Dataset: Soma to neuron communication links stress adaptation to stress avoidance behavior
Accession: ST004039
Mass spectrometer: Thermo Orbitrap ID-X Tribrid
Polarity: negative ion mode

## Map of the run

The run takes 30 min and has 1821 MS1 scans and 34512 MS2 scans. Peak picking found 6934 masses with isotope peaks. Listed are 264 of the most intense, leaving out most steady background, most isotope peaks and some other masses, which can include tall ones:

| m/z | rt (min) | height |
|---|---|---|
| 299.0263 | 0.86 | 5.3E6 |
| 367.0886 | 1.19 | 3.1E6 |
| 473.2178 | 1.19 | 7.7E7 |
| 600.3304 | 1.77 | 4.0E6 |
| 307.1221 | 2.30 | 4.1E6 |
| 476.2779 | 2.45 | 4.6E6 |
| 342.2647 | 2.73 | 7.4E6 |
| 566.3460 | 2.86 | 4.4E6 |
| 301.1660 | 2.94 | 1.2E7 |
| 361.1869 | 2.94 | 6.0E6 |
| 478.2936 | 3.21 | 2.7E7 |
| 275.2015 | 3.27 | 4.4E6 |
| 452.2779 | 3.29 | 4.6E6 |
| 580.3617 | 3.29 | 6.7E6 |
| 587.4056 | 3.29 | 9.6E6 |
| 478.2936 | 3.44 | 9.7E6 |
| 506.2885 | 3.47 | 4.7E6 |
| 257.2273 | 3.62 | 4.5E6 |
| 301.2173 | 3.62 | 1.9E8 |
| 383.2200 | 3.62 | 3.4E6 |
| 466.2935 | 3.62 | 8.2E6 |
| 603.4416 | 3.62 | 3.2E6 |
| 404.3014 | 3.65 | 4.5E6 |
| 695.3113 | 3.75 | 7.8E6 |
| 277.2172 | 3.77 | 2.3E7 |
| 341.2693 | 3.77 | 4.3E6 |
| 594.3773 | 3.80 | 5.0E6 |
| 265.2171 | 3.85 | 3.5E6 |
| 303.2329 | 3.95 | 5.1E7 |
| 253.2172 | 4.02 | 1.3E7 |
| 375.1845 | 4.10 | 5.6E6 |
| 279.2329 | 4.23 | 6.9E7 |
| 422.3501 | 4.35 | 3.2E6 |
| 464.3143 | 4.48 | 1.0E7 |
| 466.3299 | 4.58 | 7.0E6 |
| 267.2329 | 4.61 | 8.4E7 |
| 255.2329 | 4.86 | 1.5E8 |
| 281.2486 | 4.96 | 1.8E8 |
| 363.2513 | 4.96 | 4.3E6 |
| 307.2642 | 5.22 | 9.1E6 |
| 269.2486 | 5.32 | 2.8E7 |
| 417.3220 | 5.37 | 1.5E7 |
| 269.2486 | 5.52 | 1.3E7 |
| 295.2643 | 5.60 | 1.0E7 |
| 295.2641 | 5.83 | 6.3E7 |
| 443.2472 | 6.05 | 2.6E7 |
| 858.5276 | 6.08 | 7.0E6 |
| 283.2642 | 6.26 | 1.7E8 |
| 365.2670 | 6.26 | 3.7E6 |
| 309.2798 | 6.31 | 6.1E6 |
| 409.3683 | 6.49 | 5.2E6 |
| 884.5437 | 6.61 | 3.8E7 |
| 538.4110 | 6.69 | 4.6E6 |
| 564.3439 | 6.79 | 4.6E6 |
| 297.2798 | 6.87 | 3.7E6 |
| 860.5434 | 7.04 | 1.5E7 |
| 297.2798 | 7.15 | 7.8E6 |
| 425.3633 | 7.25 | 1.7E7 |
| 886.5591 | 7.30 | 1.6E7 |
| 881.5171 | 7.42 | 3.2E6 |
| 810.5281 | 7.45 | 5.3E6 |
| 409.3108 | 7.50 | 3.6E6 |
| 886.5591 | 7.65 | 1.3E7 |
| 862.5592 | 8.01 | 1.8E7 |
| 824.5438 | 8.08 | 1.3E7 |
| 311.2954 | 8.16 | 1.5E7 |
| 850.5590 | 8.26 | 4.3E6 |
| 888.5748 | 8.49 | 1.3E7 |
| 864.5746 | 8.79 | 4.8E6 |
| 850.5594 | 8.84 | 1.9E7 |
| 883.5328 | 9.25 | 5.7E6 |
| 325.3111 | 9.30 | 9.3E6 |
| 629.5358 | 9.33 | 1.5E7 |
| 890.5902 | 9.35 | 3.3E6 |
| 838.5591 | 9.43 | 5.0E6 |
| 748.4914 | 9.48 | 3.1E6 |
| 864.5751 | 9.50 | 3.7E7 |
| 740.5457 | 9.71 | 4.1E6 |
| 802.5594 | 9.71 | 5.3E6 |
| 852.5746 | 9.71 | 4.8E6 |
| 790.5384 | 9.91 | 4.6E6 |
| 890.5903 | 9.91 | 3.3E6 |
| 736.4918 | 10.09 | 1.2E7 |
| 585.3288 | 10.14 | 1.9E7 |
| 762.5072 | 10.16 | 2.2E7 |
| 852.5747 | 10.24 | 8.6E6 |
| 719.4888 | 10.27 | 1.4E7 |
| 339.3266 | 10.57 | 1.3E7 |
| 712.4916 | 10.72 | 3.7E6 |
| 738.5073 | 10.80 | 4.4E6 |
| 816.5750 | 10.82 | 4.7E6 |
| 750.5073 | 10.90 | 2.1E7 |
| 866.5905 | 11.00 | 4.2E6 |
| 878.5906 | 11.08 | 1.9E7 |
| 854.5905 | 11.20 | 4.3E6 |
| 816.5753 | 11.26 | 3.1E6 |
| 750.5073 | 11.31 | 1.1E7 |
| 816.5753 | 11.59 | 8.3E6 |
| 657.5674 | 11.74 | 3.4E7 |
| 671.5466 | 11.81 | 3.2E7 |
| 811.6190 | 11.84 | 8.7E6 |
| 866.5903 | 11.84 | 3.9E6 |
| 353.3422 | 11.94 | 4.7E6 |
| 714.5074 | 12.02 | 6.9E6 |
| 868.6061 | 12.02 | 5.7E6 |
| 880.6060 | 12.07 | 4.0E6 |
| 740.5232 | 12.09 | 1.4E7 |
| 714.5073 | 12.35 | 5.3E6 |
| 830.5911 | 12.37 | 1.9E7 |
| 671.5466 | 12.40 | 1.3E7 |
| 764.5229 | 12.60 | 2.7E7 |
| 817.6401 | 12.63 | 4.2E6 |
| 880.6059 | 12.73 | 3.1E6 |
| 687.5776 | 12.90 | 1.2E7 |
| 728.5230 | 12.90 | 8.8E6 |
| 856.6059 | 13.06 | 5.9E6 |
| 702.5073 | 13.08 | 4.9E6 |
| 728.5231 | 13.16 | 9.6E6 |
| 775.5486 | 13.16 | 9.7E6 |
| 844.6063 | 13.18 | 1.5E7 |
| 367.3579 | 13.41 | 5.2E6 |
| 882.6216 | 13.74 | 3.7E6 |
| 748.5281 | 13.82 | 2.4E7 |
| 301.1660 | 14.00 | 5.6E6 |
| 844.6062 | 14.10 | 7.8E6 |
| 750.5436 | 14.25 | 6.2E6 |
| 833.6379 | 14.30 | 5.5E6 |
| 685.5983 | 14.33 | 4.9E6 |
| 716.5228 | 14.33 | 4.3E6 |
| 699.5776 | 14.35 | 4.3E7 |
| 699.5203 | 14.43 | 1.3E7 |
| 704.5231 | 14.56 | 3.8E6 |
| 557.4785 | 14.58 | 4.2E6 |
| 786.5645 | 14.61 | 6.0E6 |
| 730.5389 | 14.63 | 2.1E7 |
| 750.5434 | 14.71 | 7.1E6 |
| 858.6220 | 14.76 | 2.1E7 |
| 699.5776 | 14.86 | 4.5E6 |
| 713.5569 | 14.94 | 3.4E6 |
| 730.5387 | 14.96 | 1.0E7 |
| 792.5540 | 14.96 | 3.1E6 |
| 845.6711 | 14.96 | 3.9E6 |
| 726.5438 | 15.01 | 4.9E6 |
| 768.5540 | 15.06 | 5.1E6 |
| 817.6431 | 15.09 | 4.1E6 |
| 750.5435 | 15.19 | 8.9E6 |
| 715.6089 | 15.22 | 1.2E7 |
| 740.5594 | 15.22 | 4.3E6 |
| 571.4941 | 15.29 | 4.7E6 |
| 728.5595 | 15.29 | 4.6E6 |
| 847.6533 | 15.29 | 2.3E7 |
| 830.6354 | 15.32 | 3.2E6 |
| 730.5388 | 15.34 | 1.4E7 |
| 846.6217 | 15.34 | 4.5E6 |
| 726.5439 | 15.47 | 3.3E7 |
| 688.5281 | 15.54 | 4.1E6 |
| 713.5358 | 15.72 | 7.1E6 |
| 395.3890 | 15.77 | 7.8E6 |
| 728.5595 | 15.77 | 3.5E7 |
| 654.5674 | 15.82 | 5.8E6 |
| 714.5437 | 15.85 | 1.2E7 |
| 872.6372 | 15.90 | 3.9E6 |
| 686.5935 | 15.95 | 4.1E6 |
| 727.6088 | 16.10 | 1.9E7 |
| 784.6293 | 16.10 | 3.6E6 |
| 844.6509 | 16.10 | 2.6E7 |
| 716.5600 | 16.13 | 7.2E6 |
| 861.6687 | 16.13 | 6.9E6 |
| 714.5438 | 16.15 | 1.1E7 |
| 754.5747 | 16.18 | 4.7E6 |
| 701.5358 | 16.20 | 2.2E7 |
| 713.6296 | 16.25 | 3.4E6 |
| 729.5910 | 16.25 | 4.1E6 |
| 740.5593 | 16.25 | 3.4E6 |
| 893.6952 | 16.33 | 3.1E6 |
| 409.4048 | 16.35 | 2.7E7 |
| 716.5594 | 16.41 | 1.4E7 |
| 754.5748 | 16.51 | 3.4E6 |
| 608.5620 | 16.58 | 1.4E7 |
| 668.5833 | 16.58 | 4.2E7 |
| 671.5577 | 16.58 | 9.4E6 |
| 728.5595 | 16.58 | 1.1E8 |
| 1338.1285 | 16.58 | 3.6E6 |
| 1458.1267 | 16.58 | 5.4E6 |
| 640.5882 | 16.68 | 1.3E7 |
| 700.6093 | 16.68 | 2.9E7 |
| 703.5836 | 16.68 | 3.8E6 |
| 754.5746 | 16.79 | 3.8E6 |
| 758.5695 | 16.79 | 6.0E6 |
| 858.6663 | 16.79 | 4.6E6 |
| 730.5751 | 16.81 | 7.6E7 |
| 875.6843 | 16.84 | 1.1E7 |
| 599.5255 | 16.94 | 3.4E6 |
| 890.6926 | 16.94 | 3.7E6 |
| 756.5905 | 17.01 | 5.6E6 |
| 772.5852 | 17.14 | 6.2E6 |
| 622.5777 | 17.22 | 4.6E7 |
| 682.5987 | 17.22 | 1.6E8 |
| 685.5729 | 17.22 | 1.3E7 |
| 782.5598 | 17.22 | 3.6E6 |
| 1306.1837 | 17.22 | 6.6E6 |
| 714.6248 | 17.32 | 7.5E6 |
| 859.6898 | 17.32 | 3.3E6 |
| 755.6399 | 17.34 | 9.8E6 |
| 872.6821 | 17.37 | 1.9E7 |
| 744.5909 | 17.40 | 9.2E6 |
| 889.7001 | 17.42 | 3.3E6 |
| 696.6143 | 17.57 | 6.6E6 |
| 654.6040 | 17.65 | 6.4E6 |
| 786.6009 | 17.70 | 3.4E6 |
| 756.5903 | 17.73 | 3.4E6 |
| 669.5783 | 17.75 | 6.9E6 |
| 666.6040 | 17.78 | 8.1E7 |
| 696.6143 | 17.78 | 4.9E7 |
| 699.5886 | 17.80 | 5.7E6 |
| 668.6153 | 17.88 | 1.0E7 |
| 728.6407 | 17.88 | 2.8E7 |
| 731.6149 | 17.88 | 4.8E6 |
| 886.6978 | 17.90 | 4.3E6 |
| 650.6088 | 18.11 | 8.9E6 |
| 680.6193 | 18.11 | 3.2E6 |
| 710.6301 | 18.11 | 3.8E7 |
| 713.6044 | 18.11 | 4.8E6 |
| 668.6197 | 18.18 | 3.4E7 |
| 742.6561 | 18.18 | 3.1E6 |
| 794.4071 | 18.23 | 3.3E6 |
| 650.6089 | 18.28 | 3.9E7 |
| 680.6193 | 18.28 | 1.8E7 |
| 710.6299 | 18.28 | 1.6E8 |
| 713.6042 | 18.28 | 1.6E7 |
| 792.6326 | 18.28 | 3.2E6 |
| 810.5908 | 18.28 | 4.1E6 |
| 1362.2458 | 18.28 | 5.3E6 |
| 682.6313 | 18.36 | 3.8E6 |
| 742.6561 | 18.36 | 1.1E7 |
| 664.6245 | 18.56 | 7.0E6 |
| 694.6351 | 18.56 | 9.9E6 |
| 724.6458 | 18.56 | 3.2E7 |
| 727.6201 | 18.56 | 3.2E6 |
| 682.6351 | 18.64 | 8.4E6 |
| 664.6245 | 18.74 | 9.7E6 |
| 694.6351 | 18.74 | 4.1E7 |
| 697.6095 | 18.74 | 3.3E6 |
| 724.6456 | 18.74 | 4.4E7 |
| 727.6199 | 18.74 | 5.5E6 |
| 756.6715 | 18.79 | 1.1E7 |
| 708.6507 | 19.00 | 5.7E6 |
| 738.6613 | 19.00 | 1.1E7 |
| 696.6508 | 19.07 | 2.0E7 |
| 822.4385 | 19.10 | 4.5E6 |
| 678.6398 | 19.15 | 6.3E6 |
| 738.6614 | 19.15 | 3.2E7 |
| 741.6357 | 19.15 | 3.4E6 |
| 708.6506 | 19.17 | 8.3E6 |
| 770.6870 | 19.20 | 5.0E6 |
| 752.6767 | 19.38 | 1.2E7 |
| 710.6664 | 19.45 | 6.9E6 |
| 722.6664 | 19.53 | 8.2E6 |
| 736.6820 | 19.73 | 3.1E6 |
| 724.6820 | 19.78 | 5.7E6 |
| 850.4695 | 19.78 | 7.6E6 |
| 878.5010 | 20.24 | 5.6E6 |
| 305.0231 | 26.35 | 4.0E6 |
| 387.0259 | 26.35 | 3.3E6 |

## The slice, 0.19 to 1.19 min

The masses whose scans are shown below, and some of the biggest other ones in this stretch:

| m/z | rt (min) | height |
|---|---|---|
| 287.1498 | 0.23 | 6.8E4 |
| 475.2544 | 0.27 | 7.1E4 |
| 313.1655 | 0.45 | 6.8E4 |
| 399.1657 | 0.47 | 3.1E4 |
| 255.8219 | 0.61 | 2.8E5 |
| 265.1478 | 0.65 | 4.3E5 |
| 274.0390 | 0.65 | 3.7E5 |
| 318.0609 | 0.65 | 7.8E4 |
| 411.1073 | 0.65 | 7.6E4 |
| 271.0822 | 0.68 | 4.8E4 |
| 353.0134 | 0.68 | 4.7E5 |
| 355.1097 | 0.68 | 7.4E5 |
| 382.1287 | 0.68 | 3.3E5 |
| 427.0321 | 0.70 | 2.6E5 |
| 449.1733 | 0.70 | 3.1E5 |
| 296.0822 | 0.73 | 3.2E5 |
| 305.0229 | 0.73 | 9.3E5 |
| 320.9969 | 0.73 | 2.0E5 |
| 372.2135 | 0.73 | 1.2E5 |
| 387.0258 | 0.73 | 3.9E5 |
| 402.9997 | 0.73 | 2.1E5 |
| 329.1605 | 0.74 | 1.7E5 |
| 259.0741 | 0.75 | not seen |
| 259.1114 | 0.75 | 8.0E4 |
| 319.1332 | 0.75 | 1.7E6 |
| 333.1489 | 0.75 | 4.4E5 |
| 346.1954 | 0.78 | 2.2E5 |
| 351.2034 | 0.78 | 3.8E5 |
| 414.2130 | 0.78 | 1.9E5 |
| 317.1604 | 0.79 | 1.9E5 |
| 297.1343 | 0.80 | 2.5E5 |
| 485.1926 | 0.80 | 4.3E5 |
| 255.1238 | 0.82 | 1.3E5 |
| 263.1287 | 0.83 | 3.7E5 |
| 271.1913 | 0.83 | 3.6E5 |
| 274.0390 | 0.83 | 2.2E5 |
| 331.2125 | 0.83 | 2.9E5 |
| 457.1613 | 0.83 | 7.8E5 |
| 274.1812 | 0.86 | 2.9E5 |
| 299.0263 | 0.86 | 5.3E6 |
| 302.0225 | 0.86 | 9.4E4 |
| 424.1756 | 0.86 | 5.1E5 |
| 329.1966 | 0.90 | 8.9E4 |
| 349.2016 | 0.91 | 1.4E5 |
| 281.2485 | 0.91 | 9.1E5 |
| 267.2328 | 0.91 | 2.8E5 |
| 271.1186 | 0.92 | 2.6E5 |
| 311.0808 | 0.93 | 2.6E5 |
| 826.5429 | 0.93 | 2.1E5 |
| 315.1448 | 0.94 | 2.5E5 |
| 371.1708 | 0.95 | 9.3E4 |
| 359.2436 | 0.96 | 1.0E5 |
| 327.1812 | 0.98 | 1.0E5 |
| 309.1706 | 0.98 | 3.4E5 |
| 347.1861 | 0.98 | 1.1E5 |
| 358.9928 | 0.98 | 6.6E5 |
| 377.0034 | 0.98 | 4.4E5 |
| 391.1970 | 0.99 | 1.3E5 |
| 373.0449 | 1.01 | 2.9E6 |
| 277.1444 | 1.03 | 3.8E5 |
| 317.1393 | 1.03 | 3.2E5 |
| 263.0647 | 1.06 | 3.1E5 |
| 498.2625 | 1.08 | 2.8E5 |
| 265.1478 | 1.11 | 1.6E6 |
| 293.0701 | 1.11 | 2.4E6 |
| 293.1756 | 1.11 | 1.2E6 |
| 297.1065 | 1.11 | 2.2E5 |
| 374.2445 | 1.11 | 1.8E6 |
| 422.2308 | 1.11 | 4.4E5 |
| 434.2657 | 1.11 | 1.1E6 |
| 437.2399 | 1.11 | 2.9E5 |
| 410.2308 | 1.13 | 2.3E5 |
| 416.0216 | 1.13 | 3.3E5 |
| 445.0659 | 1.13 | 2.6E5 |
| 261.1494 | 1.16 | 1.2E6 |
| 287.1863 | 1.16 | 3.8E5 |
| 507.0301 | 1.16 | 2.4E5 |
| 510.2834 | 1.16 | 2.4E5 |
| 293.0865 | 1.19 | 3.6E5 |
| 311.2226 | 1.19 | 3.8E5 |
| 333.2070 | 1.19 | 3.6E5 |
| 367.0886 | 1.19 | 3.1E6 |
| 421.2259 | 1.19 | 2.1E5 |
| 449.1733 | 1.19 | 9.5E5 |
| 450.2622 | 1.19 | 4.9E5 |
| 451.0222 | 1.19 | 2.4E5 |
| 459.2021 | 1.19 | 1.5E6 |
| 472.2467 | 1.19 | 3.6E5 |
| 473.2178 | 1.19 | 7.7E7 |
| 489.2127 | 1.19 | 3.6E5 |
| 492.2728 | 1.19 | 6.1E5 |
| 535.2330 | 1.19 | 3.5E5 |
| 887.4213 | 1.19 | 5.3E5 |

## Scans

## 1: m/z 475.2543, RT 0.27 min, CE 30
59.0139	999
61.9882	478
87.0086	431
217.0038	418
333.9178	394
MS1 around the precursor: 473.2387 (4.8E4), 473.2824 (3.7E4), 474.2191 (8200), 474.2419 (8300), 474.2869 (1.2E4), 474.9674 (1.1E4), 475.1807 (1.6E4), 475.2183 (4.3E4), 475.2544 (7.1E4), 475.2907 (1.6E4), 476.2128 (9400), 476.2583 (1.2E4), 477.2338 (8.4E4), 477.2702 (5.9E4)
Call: Ion formula C23H39O10-; adduct and structure open. Another ion of the same compound would help confirm this. Confidence 0.93.

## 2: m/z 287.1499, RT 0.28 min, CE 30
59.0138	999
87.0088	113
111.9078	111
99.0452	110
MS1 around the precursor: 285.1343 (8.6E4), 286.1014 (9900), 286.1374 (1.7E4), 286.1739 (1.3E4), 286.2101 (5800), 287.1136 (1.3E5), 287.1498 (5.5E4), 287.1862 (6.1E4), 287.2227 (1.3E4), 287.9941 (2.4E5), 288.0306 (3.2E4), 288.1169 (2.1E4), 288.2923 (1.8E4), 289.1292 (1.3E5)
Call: Assigned ions: 99.0452 C5H7O2-, 87.0088 C3H3O3-, 59.0138 C2H3O2-. Ion formula C14H23O6-; adduct and structure open. Confidence 0.99.

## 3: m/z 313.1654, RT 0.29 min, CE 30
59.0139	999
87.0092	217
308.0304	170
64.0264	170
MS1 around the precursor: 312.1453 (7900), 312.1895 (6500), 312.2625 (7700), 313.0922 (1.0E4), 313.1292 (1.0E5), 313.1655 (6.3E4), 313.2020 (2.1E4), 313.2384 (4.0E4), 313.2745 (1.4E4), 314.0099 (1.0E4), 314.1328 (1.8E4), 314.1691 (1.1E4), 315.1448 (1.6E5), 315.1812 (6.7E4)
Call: Fragments: 87.0092 C3H3O3-, 59.0139 C2H3O2-. Ion formula C16H25O6-; adduct and structure open. Confidence 0.98.

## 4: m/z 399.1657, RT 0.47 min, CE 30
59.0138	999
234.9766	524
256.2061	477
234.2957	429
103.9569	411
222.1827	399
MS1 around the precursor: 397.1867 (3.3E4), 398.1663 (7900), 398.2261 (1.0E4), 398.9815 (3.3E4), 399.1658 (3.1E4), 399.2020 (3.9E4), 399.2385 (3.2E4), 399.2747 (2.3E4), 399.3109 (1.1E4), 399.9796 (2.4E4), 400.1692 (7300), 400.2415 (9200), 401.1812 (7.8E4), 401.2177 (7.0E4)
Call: Tentative composition C19H27O9-. Another ion of the same compound would help confirm this. Much of the strong signal is not assigned to this ion. The spectrum may be mixed.

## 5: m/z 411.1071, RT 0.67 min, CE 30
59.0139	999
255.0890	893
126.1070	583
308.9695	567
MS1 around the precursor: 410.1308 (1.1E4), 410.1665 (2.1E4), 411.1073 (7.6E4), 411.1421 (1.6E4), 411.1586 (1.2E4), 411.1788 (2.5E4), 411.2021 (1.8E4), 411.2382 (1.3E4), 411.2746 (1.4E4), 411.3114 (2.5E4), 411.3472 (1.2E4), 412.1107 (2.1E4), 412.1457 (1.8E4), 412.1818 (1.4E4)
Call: Fragment formulas: 255.0890 C13H11N4O2-, 59.0139 C2H3O2-. Tentative composition C17H20ClN4O6-. Confidence 0.64. The spectrum may be mixed.

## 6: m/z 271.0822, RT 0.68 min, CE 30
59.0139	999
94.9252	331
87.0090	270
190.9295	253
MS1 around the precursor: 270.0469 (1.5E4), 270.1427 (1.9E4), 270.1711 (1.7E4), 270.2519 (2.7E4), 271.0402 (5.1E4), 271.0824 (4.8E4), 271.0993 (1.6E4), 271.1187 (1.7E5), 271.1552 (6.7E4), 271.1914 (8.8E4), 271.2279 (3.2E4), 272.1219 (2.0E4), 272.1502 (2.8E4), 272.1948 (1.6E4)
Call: Fragment formulas: 87.0090 C3H3O3-, 59.0139 C2H3O2-. Ion formula C12H15O7-; adduct and structure open. Confidence 0.94.

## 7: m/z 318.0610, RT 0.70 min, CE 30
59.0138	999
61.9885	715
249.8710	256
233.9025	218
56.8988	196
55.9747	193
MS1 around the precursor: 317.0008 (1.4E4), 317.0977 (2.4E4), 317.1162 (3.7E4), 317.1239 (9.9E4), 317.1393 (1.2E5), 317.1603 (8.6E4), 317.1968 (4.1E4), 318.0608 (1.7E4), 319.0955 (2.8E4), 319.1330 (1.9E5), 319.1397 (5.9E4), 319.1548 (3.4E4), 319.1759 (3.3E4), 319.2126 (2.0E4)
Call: Ranked ion formulas (unconfirmed): C15H12NO7- 0.25. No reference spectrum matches. The spectrum may be mixed.

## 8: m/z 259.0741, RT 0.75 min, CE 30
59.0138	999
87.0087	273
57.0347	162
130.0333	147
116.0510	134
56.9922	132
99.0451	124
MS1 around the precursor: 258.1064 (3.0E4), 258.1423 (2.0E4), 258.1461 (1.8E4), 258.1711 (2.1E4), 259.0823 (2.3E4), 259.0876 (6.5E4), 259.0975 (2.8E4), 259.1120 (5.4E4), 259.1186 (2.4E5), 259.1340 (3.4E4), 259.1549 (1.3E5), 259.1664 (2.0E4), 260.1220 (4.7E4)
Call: Ranked ion formulas (unconfirmed): C11H16O5P- 0.47. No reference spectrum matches.

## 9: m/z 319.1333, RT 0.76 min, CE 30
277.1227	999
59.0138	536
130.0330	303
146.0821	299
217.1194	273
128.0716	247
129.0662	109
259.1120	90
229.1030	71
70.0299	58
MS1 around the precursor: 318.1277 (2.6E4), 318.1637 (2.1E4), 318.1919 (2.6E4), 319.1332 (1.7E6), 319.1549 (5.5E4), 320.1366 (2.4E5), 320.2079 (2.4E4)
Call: Assigned product ions: 277.1227 C11H21N2O4S-, 217.1194 C9H17N2O4-, 146.0821 C6H12NO3-, 130.0330 C5H8NOS-, 128.0716 C6H10NO2-, 59.0138 C2H3O2-. Ion C13H23N2O5S-, likely [M-H]- of C13H24N2O5S; structure open. Confidence 1.00.
Possible structures for C13H24N2O5S [M-H]- (probability):
  CC(=O)OC(C(=O)NCCC(=O)NCCS)C(C)(C)CO (in silico): 0.09
  CC(=O)OCC(C)(C)C(O)C(=O)NCCC(=O)NCCS: 0.04
  other: 0.87

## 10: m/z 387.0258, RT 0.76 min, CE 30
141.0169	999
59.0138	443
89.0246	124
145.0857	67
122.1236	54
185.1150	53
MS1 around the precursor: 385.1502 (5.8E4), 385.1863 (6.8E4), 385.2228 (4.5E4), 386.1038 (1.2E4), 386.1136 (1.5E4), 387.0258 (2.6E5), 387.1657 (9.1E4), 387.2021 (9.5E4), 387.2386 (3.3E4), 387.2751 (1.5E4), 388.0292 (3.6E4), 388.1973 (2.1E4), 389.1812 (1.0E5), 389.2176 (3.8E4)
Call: Reads as salt cluster ion (C10H15O10Na4-). Confidence 0.85.

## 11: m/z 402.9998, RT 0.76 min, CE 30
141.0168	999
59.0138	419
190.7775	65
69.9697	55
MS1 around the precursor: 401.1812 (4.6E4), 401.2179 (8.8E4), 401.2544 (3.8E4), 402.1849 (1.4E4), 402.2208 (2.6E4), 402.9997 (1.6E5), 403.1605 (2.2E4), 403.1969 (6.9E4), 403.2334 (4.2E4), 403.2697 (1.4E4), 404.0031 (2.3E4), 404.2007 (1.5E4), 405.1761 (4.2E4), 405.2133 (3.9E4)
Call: Reads as salt cluster ion (C8H15O12PNa3-). A better scan would help confirm this. Confidence 0.95. The spectrum may be mixed.

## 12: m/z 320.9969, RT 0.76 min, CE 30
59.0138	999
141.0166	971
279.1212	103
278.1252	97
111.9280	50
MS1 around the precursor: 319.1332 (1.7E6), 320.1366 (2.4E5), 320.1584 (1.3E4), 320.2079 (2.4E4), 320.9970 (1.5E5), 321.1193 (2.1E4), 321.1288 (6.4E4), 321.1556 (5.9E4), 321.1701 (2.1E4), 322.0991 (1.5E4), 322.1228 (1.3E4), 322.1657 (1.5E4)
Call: Reads as salt cluster ion (C6H12O10PNa2-). Confidence 0.96. The spectrum may be mixed.

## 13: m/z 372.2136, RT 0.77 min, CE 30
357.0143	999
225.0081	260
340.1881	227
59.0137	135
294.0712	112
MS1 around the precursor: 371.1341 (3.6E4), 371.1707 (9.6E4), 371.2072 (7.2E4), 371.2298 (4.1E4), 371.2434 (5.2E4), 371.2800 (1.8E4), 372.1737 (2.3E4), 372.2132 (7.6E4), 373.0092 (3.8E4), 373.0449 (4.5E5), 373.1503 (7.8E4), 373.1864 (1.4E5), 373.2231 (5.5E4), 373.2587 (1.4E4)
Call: Losses from the precursor: CH4O to 340.1881. Formula: undetermined. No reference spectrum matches.

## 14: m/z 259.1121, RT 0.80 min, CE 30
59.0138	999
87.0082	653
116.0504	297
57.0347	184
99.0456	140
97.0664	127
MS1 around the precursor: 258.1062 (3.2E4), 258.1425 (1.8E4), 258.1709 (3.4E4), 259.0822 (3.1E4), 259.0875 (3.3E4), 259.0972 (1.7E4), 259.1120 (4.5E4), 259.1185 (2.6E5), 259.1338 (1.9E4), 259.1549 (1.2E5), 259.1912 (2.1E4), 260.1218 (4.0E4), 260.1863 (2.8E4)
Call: Formula: undetermined. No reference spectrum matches. The spectrum may be mixed.

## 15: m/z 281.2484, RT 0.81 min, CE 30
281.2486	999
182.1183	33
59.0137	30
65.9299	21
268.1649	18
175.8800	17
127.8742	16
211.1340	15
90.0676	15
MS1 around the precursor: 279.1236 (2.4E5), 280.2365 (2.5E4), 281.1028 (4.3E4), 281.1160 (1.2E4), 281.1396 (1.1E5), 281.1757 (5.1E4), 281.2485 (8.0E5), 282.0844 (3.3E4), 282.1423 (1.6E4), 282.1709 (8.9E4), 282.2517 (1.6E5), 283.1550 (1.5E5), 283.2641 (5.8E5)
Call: Ion formula C18H33O2-; adduct and structure open. A better scan would help confirm this.

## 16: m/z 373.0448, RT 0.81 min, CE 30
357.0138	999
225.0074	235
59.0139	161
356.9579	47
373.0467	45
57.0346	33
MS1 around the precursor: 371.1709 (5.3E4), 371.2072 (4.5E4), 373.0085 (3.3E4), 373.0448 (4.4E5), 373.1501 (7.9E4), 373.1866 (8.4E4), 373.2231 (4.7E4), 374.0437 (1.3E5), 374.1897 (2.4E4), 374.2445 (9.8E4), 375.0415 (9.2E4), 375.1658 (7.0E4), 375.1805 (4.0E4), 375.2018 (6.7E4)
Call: Ranked ion formulas (unconfirmed): C15H18ClN2O3S2- 0.16. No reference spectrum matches.

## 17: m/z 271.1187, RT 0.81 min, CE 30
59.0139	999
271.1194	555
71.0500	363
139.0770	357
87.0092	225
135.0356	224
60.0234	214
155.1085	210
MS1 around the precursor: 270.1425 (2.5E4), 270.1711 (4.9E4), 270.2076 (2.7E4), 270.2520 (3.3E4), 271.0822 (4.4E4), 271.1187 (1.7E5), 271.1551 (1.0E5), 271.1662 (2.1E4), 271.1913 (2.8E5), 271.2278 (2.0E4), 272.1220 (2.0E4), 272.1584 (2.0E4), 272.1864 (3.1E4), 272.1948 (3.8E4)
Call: Losses from the precursor: C5H8O4 to 139.0770. Assigned ions: 71.0500 C4H7O-, 59.0139 C2H3O2-. Tentative composition C13H19O6-. Confidence 0.59. The spectrum may be mixed.

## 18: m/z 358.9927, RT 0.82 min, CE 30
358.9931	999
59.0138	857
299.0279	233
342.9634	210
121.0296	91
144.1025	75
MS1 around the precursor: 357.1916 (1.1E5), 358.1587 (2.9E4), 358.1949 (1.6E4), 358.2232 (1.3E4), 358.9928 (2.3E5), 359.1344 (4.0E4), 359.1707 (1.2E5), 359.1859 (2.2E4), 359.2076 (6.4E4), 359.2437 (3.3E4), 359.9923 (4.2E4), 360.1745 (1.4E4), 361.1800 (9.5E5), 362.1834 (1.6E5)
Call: Ranked ion formulas (unconfirmed): C9H13O11P2- 0.09. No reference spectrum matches. The spectrum may be mixed.

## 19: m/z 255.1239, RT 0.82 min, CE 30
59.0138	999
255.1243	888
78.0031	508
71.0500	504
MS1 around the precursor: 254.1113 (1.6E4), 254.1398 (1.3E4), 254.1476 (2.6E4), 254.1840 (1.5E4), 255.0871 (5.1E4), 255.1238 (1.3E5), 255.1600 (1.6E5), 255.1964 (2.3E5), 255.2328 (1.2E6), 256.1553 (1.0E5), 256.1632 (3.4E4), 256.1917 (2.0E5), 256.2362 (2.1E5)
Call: Ion formula C13H19O5-; adduct and structure open. A better scan would help confirm this. Confidence 0.98. The spectrum may be mixed.

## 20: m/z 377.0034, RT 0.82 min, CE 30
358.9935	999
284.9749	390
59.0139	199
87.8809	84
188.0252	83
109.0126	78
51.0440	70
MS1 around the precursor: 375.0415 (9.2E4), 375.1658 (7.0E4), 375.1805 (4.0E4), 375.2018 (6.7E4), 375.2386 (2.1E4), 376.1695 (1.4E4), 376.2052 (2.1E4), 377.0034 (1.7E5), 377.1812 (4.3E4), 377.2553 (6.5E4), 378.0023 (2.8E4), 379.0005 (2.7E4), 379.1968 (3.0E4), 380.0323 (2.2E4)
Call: Losses from the precursor: H2O to 358.9935. Ranked ion formulas (unconfirmed): C18H8ClF2O5- 0.23. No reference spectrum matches.

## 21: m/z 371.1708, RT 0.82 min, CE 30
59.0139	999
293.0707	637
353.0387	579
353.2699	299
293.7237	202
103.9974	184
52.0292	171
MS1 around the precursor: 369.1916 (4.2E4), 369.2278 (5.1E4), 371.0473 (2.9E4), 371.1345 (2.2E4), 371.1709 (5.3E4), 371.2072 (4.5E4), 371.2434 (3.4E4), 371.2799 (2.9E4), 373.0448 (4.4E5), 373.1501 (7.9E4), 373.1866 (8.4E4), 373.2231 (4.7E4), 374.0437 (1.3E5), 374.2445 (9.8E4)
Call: Tentative composition C18H27O8-. A better scan would help confirm this. Much of the strong signal is not assigned to this ion. The spectrum may be mixed.

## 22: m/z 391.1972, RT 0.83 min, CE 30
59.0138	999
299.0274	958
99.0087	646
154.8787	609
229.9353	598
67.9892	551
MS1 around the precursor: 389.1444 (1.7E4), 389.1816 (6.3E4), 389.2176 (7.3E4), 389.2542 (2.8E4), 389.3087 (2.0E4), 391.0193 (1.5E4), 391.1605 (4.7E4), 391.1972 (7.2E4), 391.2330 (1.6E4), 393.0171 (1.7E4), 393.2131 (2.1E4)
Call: Ion formula C18H31O9-; adduct and structure open. A better scan would help confirm this. The spectrum may be mixed.

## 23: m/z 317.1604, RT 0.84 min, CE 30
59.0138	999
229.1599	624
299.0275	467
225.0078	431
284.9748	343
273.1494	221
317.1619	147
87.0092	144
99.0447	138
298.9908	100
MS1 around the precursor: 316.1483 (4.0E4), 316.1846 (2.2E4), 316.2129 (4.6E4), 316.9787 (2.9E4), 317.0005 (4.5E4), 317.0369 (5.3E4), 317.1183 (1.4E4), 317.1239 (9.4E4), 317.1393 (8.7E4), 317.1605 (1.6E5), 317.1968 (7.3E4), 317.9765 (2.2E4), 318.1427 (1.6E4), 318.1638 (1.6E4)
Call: Ion formula C15H25O7-; adduct and structure open. A better scan would help confirm this. Much of the strong signal is not assigned to this ion. The spectrum may be mixed.

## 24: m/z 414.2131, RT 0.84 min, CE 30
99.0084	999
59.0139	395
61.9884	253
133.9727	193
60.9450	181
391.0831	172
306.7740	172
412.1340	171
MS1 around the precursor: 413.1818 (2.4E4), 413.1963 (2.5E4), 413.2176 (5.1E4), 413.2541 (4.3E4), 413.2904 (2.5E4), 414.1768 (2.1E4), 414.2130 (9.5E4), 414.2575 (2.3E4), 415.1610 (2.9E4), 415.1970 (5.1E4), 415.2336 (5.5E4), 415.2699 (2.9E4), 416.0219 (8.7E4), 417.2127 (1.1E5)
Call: Ranked ion formulas (unconfirmed): C20H32NO8- 0.67. Under C20H32NO8-: assigned product ions: 133.9727 C2NO6-, 99.0084 C4H3O3-, 59.0139 C2H3O2-. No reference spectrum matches.

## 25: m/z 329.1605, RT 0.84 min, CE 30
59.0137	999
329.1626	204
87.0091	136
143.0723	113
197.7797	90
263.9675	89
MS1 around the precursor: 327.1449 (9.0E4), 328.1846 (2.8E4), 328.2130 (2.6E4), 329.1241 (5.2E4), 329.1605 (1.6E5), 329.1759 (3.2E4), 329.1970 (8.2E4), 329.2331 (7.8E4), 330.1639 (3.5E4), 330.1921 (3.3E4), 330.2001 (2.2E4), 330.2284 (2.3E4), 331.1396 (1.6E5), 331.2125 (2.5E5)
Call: Tentative composition C16H25O7-. A better scan would help confirm this. Confidence 0.83. The spectrum may be mixed.

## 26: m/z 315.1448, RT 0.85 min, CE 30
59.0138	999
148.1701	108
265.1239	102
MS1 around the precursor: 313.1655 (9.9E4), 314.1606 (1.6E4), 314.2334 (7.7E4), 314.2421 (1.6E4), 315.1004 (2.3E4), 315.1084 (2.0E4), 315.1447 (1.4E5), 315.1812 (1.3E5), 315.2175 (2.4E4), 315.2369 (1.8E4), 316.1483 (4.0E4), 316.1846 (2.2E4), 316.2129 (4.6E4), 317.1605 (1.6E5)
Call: Tentative composition C15H23O7-. Confidence 0.67. The spectrum may be mixed.

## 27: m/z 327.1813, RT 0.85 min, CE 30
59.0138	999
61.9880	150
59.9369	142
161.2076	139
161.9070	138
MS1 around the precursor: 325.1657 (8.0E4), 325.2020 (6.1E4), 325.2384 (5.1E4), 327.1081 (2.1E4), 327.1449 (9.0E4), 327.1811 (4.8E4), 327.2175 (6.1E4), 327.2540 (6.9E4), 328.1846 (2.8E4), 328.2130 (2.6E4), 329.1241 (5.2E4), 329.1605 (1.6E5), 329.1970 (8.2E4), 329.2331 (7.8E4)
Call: Formula: undetermined. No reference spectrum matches. The spectrum may be mixed.

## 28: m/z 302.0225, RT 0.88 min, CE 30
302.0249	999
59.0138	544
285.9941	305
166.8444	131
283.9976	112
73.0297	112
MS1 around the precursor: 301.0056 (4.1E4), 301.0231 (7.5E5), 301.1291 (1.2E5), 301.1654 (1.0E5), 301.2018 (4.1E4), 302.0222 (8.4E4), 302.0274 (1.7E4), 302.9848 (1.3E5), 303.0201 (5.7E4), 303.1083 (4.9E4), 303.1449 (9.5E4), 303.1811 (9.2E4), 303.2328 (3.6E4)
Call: Formula: undetermined. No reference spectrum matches.

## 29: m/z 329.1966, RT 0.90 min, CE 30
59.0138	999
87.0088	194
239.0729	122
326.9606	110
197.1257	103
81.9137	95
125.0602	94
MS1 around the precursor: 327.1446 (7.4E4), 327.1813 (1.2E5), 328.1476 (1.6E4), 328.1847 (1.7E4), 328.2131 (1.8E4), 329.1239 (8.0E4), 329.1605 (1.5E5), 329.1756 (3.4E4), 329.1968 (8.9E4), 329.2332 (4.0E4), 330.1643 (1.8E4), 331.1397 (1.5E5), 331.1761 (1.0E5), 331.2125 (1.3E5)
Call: Peaks explained: 87.0088 C3H3O3-, 59.0138 C2H3O2-. Ion formula C17H29O6-; adduct and structure open. Confidence 0.90.

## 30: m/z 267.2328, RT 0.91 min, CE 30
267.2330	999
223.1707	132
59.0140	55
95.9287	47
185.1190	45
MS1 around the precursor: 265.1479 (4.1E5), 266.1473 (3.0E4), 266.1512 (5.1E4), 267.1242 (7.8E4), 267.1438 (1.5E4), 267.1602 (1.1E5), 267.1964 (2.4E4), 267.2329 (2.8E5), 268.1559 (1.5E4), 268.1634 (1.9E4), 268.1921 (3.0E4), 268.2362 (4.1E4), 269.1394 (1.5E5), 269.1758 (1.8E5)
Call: Assigned ions: 223.1707 C14H23O2-, 59.0140 C2H3O2-. Ion formula C17H31O2-; adduct and structure open. Confidence 0.91.

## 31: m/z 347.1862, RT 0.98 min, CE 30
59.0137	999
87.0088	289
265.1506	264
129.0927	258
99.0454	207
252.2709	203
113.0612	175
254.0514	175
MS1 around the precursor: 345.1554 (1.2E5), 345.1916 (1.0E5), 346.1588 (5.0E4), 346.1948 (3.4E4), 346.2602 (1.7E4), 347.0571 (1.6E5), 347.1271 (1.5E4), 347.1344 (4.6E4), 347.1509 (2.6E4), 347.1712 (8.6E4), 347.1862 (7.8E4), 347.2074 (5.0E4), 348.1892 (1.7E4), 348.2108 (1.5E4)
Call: Fragment formulas: 129.0927 C7H13O2-, 87.0088 C3H3O3-, 59.0137 C2H3O2-. Tentative composition C20H27O5-. Confidence 0.89. The spectrum may be mixed.

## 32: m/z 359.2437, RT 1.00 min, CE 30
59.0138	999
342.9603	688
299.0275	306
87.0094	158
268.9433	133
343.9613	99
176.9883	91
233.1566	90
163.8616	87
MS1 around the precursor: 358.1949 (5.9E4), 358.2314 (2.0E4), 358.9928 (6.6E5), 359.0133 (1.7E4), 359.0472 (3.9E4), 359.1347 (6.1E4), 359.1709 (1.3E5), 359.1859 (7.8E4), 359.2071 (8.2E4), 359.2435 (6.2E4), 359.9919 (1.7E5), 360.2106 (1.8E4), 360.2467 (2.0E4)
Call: Ion formula C19H35O6-; adduct and structure open. Another ion of the same compound would help confirm this. Confidence 0.90.

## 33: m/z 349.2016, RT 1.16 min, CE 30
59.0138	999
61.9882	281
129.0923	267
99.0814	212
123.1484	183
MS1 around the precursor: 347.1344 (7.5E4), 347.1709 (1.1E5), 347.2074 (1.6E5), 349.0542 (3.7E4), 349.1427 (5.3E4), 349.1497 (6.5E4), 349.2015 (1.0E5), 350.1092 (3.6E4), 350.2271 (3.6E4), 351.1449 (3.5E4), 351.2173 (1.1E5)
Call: Assigned ions: 129.0923 C7H13O2-, 59.0138 C2H3O2-. Ion formula C20H29O5-; adduct and structure open. Confidence 0.99.

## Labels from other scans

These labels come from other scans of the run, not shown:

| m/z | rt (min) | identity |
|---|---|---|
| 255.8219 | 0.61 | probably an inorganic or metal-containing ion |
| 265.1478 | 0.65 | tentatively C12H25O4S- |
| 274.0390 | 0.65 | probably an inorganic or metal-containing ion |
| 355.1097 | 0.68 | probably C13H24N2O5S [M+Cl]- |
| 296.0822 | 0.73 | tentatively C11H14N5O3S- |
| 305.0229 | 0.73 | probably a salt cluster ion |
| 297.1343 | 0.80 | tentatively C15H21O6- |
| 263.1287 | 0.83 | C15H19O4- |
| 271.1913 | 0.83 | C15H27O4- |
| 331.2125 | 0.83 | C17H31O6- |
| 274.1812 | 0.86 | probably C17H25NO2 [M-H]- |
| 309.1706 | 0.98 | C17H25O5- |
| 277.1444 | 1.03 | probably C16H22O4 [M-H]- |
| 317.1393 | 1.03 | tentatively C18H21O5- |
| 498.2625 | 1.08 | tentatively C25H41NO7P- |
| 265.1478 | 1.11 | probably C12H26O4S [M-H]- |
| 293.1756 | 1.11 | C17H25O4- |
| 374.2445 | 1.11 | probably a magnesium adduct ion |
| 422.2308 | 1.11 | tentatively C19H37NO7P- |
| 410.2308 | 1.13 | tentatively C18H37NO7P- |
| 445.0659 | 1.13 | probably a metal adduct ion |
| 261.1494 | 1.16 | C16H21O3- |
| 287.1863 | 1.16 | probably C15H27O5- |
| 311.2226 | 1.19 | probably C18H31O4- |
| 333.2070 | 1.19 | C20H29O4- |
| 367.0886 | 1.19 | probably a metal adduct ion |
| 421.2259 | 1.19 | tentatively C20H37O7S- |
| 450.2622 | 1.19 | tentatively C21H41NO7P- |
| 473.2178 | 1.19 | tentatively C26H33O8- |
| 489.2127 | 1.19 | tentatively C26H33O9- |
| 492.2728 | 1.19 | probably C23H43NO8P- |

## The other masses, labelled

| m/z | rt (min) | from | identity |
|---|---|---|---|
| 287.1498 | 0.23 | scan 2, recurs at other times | C14H23O6- (perhaps background, or a peak's tail) |
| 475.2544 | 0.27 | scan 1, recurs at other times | probably C23H39O10- (perhaps background, or a peak's tail) |
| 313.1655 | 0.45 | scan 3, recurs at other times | C16H25O6- (perhaps background, or a peak's tail) |
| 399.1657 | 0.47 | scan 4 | tentatively C19H27O9- (the spectrum may be mixed) |
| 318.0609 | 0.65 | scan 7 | unknown |
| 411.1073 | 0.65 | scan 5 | tentatively C17H20ClN4O6- (the spectrum may be mixed) |
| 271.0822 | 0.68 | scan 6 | C12H15O7- |
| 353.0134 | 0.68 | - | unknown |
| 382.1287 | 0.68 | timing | probably [M+NO3]- of the molecule that gives 355.1097 (C13H24N2O5S) |
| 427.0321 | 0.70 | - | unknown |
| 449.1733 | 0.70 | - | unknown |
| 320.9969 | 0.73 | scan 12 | probably a salt cluster ion |
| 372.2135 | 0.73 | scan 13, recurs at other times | unknown (perhaps background, or a peak's tail) |
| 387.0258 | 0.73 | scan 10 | probably a salt cluster ion |
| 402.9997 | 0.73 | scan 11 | probably a salt cluster ion |
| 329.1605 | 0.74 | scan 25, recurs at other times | tentatively C16H25O7- (the spectrum may be mixed) (perhaps background, or a peak's tail) |
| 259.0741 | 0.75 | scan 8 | unknown |
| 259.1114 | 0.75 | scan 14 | unknown |
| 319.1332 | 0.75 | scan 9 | probably C13H24N2O5S [M-H]- |
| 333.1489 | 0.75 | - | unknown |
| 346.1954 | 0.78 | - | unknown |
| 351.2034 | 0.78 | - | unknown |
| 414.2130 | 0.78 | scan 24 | unknown |
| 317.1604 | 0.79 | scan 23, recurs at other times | probably C15H25O7- (the spectrum may be mixed) (perhaps background, or a peak's tail) |
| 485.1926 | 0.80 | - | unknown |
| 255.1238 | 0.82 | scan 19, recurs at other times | probably C13H19O5- (the spectrum may be mixed) (perhaps background, or a peak's tail) |
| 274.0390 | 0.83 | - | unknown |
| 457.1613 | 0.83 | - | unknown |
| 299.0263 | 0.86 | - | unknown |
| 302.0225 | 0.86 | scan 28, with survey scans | probably an isotope peak of 299.0263 |
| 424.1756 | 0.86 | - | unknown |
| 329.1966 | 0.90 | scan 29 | C17H29O6- |
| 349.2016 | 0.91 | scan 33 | C20H29O5- |
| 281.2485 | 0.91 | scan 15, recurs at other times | probably C18H33O2- (perhaps background, or a peak's tail) |
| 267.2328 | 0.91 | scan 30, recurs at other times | C17H31O2- (perhaps background, or a peak's tail) |
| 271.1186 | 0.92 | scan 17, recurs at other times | tentatively C13H19O6- (the spectrum may be mixed) (perhaps background, or a peak's tail) |
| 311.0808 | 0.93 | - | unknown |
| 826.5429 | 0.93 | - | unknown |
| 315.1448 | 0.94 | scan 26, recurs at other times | tentatively C15H23O7- (the spectrum may be mixed) (perhaps background, or a peak's tail) |
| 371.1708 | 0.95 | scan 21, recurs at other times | tentatively C18H27O8- (the spectrum may be mixed) (perhaps background, or a peak's tail) |
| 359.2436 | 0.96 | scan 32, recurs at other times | probably C19H35O6- (perhaps background, or a peak's tail) |
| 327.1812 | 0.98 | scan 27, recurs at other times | unknown (perhaps background, or a peak's tail) |
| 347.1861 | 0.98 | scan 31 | tentatively C20H27O5- (the spectrum may be mixed) |
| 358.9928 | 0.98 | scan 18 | unknown |
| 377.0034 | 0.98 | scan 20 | unknown |
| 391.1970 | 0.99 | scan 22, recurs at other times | probably C18H31O9- (the spectrum may be mixed) (perhaps background, or a peak's tail) |
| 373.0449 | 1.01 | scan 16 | unknown |
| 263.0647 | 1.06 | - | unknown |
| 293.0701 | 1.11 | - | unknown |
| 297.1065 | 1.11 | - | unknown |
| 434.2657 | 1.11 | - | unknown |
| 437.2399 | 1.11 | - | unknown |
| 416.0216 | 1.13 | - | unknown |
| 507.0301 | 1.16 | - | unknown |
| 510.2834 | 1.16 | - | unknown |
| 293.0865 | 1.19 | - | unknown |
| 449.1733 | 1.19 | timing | probably [M+Cl]- of the molecule that gives 473.2178 (tentatively C24H30O6) |
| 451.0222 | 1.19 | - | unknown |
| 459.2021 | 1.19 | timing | probably [M+HCOO]- of the molecule that gives 473.2178 (tentatively C24H30O6) |
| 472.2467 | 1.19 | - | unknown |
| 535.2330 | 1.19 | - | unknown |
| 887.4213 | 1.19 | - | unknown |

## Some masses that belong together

- At 0.68 min, 2 masses probably come from one molecule, C13H24N2O5S: 355.1097 [M+Cl]- and 382.1287 [M+NO3]-.
- At 1.19 min, 3 masses probably come from one molecule, C24H30O6: 473.2178 [M+CH3COO]-, 459.2021 [M+HCOO]- and 449.1733 [M+Cl]-.